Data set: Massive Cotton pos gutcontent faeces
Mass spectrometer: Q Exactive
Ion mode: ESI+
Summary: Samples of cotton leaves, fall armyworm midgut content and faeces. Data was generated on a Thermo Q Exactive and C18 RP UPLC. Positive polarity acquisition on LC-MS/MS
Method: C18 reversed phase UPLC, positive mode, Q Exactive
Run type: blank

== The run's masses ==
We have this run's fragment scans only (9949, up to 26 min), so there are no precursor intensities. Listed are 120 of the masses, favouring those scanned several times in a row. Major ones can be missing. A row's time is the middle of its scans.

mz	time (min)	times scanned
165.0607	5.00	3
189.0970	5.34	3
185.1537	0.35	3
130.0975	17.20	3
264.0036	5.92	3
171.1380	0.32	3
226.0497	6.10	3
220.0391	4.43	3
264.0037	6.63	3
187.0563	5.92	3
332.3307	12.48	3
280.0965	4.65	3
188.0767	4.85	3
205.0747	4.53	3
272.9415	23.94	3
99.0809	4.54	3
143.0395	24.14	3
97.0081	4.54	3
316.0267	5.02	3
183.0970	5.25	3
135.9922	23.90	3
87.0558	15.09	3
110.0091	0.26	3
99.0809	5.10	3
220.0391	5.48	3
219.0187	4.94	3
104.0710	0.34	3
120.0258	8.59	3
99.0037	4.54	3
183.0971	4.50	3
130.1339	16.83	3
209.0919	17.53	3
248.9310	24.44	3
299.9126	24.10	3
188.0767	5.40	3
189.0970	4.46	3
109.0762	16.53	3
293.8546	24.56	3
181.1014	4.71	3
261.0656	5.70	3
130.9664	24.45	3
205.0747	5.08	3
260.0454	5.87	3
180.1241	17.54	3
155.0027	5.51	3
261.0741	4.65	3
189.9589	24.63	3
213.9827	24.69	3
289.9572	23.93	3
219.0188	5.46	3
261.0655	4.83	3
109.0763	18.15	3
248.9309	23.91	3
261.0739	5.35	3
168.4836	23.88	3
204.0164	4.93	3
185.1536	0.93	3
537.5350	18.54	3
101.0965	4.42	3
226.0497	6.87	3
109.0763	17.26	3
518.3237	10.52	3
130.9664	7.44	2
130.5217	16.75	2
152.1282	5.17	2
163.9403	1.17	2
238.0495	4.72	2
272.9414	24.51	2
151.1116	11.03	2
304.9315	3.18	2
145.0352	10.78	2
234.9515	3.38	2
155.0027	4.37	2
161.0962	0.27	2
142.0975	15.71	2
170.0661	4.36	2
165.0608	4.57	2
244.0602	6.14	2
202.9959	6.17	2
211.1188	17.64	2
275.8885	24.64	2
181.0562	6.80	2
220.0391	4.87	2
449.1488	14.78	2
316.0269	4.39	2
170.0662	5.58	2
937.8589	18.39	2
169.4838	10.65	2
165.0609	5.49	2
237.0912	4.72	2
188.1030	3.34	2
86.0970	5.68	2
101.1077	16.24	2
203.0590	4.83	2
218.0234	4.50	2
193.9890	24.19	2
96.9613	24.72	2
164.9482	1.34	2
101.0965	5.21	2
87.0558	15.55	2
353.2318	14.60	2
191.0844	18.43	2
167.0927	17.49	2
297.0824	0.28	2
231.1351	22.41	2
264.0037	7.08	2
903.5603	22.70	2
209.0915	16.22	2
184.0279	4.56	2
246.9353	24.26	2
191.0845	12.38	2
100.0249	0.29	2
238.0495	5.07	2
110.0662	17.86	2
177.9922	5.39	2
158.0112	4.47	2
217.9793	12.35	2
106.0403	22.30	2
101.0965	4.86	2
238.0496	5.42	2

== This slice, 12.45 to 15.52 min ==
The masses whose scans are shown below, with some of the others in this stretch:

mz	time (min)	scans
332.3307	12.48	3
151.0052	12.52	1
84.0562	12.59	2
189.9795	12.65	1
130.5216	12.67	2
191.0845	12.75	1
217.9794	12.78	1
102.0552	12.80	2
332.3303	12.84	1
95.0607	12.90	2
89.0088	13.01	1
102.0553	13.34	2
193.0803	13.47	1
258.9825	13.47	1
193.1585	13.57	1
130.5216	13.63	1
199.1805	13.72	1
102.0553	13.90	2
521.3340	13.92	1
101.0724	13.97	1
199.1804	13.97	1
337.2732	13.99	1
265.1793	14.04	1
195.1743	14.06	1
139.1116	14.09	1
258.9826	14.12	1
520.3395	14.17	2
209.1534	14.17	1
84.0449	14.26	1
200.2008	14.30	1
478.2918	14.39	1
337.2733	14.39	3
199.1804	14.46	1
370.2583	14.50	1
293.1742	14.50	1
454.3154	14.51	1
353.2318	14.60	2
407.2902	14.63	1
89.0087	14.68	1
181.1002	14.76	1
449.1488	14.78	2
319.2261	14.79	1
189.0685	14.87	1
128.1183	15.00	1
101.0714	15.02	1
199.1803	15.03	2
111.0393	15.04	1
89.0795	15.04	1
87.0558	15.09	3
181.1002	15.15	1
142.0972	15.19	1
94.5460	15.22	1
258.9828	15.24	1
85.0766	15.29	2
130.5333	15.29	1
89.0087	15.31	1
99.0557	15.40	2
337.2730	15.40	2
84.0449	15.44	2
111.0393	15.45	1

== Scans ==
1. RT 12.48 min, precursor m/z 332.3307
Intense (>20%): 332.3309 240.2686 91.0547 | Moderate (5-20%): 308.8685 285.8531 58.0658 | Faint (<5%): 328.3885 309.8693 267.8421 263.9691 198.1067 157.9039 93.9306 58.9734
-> [M]+ of C23H42N: Benzyl-dimethyl-tetradecylammonium, CCCCCCCCCCCCCC[N+](C)(C)Cc1ccccc1, or an isomer much like it. Confidence 0.98. Likely class: Benzene and substituted derivatives.

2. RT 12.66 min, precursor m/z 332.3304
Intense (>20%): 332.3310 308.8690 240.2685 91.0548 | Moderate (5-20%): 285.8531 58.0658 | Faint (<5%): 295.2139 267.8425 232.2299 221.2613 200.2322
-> [M]+ of C23H42N: Benzyl-dimethyl-tetradecylammonium, CCCCCCCCCCCCCC[N+](C)(C)Cc1ccccc1, or an isomer much like it. Confidence 0.97. Likely class: Benzene and substituted derivatives.

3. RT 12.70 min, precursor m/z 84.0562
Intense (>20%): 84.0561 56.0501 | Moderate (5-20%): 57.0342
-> Ion C3H6N3+, likely [M+H]+ of C3H5N3; structure open.

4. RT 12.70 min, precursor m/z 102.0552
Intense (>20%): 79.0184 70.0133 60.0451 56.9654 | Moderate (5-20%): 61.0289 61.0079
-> Ion formula C4H8NO2+; adduct and structure open. Confidence 0.99. Likely class: Carboxylic acids and derivatives.

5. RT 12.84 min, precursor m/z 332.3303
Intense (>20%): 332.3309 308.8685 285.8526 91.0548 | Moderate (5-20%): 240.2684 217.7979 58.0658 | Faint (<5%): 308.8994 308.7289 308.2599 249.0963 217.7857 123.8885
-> Ion formula C23H42N+; adduct and structure open.

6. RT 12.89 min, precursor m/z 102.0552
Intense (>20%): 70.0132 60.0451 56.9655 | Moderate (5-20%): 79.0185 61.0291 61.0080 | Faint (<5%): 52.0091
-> Ion formula C4H8NO2+; adduct and structure open. Confidence 0.99. Likely class: Carboxylic acids and derivatives.

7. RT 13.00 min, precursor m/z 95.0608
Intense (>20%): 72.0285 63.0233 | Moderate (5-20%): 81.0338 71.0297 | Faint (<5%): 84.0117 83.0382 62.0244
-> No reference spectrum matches. No formula scored well. Fragments with one fitting formula: 63.0233 C5H3+.

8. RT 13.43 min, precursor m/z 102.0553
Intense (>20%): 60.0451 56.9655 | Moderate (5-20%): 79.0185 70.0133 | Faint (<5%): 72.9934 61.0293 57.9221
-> Ion formula C4H8NO2+; adduct and structure open. Confidence 0.99. Likely class: Carboxylic acids and derivatives.

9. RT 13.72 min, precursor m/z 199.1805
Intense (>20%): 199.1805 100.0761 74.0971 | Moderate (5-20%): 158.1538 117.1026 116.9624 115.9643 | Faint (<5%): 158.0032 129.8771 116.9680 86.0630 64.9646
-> Ion C11H23N2O+, likely [M+H]+ of C11H22N2O; structure open. Confidence 0.92. Likely class: Organic carbonic acids and derivatives.
Candidates for C11H22N2O [M+H]+, with the chance of each: 3-cyclohexyl-1,1-diethylurea, CCN(CC)C(=O)NC1CCCCC1 19%; none of these 81%

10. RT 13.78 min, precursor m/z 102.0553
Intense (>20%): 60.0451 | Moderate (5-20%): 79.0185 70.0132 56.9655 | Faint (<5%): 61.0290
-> Ion formula C4H8NO2+; adduct and structure open. Confidence 0.99.

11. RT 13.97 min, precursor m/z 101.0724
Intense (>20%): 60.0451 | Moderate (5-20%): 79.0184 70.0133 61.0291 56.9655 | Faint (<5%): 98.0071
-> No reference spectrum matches. No formula scored well. Fragments with one fitting formula: 60.0451 C2H6NO+.

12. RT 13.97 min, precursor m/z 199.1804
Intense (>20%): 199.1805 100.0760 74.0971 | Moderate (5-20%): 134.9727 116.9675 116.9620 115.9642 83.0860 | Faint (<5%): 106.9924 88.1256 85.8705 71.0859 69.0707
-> Ion C11H23N2O+, likely [M+H]+ of C11H22N2O; structure open. Confidence 0.92. Likely class: Organic carbonic acids and derivatives.
Candidates for C11H22N2O [M+H]+, with the chance of each: 3-cyclohexyl-1,1-diethylurea, CCN(CC)C(=O)NC1CCCCC1 20%; none of these 80%

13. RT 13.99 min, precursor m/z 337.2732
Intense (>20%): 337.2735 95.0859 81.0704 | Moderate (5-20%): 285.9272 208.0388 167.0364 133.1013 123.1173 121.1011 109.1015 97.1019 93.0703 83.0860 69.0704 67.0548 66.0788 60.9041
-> Ion formula C21H37O3+; adduct and structure open. Confidence 0.99.

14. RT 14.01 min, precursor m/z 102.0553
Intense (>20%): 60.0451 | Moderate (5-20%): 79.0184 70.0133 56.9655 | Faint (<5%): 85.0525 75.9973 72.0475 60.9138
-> Ion formula C4H8NO2+; adduct and structure open. Confidence 0.99. Likely class: Carboxylic acids and derivatives.

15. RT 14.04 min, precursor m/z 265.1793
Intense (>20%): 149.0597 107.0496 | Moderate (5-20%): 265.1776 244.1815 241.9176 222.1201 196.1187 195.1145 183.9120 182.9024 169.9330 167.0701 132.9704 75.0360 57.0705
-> Ion C16H25O3+, likely [M+H]+ of C16H24O3; structure open. Confidence 0.97.
Candidates for C16H24O3 [M+H]+, with the chance of each: CCCCCCCOC(=O)CCc1ccc(O)cc1 (in silico) 15%; none of these 85%

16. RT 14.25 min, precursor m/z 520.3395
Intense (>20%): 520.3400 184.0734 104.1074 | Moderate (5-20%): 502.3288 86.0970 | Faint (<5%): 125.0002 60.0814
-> lysophosphatidylcholine; LPC 18:2; C26H50NO7P; [M+H]+.

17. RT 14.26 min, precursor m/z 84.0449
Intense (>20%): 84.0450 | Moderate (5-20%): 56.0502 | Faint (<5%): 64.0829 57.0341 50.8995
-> Ion formula C4H6NO+; adduct and structure open. Confidence 0.91.

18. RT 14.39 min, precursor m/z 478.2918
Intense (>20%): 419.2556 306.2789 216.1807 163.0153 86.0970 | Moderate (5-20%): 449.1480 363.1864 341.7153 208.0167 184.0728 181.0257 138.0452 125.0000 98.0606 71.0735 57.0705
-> Ion formula probably C23H45NO7P+. Confidence 0.74.

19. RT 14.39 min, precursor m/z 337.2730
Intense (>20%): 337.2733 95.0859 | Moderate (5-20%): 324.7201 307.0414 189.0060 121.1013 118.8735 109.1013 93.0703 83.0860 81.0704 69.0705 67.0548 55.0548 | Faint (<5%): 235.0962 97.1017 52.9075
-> Ion formula C21H37O3+; adduct and structure open. May be an in-source fragment. Confidence 1.00.

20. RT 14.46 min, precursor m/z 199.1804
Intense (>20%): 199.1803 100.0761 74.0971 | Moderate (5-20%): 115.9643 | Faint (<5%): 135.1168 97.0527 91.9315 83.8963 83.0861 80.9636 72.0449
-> Ion C11H23N2O+, likely [M+H]+ of C11H22N2O; structure open. Confidence 0.92. Likely class: Organic carbonic acids and derivatives.
Candidates for C11H22N2O [M+H]+, with the chance of each: 3-cyclohexyl-1,1-diethylurea, CCN(CC)C(=O)NC1CCCCC1 19%; none of these 81%

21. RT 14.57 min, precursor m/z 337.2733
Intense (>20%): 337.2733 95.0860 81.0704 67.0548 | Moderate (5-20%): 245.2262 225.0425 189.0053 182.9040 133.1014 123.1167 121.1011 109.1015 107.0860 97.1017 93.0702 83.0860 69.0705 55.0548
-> Likely the lipid MG 18:2 (C21H38O4, [M+H-H2O]+). Confidence 0.75.

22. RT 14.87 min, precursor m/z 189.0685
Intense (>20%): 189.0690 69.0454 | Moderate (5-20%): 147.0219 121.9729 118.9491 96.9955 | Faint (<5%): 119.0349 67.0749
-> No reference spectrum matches. No formula scored well. Losses from the precursor: C3H6 to 147.0219. Fragments with one fitting formula: 69.0454 C3H5N2+.

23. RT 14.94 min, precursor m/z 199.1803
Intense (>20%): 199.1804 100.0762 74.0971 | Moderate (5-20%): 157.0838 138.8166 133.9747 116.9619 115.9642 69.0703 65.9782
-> Ion C11H23N2O+, likely [M+H]+ of C11H22N2O; structure open. Confidence 0.92. Likely class: Organic carbonic acids and derivatives.
Candidates for C11H22N2O [M+H]+, with the chance of each: 3-cyclohexyl-1,1-diethylurea, CCN(CC)C(=O)NC1CCCCC1 20%; none of these 80%

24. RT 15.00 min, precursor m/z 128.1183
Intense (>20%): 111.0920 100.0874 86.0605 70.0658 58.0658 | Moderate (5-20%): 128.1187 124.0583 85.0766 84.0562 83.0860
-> Ion formula C6H14N3+; adduct and structure open. Confidence 1.00.
Candidates for C6H13N3 [M+H]+, with the chance of each: 3-(3-aminopropylamino)propanenitrile, N#CCCNCCCN 10%; (2-methyl-1,4,5,6-tetrahydropyrimidin-6-yl)methanamine, CC1=NCCC(CN)N1 6%; none of these 84%

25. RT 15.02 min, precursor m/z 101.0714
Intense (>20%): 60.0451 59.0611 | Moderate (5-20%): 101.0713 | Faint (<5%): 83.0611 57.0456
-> Ion formula C4H9N2O+; adduct and structure open. Confidence 0.95.

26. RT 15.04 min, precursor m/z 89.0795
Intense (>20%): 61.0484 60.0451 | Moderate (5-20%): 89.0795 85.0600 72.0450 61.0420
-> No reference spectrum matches. No formula scored well. Losses from the precursor: C2H4 to 61.0484.

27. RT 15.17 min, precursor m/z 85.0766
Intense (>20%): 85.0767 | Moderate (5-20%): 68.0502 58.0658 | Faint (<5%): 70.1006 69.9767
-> Ion formula C4H9N2+; adduct and structure open. Confidence 0.91.

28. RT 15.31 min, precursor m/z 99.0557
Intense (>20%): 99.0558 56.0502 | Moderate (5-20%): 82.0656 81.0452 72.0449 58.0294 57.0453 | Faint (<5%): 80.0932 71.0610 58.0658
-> Ion formula C4H7N2O+; adduct and structure open. Confidence 1.00.

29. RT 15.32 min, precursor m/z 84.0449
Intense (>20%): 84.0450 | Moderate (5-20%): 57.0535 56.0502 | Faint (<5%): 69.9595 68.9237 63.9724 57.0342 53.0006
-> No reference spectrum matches. No formula scored well. Losses from the precursor: CO to 56.0502. Fragments with one fitting formula: 57.0342 C3H5O+, 56.0502 C3H6N+.

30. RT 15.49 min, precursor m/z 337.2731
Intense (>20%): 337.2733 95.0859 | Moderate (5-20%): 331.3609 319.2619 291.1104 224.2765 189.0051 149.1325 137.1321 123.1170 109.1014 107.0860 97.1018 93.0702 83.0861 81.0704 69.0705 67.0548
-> Ion formula C21H37O3+; adduct and structure open. Confidence 0.99.

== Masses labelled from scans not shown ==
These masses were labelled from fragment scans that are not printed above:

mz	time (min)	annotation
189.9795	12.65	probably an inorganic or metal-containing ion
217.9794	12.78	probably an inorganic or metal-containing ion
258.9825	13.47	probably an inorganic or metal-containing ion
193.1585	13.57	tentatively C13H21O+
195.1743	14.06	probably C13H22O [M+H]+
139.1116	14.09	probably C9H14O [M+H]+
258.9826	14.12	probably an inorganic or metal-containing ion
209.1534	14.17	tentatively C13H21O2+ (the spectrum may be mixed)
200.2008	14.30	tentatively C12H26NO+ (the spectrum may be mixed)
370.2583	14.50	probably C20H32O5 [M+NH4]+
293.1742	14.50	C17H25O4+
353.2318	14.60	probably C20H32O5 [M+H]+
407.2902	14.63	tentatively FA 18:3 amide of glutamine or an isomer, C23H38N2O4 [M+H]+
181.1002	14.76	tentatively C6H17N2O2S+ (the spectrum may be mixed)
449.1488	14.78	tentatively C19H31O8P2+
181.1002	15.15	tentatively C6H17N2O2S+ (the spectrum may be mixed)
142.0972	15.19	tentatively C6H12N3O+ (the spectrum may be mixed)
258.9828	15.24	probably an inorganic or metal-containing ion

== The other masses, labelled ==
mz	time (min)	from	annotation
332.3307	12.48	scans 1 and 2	Benzyl-dimethyl-tetradecylammonium or an isomer, C23H42N [M]+, usually a lab contaminant
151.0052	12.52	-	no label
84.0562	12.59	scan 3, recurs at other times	probably C3H5N3 [M+H]+ (perhaps background, or a peak's tail)
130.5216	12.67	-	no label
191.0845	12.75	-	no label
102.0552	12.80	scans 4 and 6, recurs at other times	C4H8NO2+ (perhaps background, or a peak's tail)
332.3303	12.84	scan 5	probably C23H42N+
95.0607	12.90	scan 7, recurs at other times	no label (perhaps background, or a peak's tail)
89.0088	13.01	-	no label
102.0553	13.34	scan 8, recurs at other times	C4H8NO2+ (perhaps background, or a peak's tail)
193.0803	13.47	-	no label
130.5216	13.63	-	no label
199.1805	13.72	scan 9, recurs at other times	probably C11H22N2O [M+H]+ (perhaps background, or a peak's tail)
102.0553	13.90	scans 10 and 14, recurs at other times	C4H8NO2+ (perhaps background, or a peak's tail)
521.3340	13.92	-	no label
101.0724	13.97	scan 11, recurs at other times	no label (perhaps background, or a peak's tail)
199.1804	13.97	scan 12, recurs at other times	probably C11H22N2O [M+H]+ (perhaps background, or a peak's tail)
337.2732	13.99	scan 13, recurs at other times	C21H37O3+ (perhaps background, or a peak's tail)
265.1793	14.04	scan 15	probably C16H24O3 [M+H]+
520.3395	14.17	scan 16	LPC 18:2, C26H50NO7P [M+H]+
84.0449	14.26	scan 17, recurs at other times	C4H6NO+ (perhaps background, or a peak's tail)
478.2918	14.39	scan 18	tentatively C23H45NO7P+
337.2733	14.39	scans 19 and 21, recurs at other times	likely MG 18:2, C21H38O4 [M+H-H2O]+ (perhaps background, or a peak's tail)
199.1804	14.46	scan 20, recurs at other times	probably C11H22N2O [M+H]+ (perhaps background, or a peak's tail)
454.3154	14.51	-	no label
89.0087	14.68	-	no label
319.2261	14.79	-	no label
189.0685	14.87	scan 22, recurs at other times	no label (perhaps background, or a peak's tail)
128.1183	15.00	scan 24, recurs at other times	C6H14N3+ (perhaps background, or a peak's tail)
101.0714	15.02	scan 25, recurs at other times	C4H9N2O+ (perhaps background, or a peak's tail)
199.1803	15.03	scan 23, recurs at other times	probably C11H22N2O [M+H]+ (perhaps background, or a peak's tail)
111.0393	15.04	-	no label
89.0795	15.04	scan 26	no label
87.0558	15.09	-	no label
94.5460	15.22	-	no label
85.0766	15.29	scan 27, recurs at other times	C4H9N2+ (perhaps background, or a peak's tail)
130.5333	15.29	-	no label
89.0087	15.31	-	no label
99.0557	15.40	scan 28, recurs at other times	C4H7N2O+ (perhaps background, or a peak's tail)
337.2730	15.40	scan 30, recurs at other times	C21H37O3+ (perhaps background, or a peak's tail)
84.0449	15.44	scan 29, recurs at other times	no label (perhaps background, or a peak's tail)
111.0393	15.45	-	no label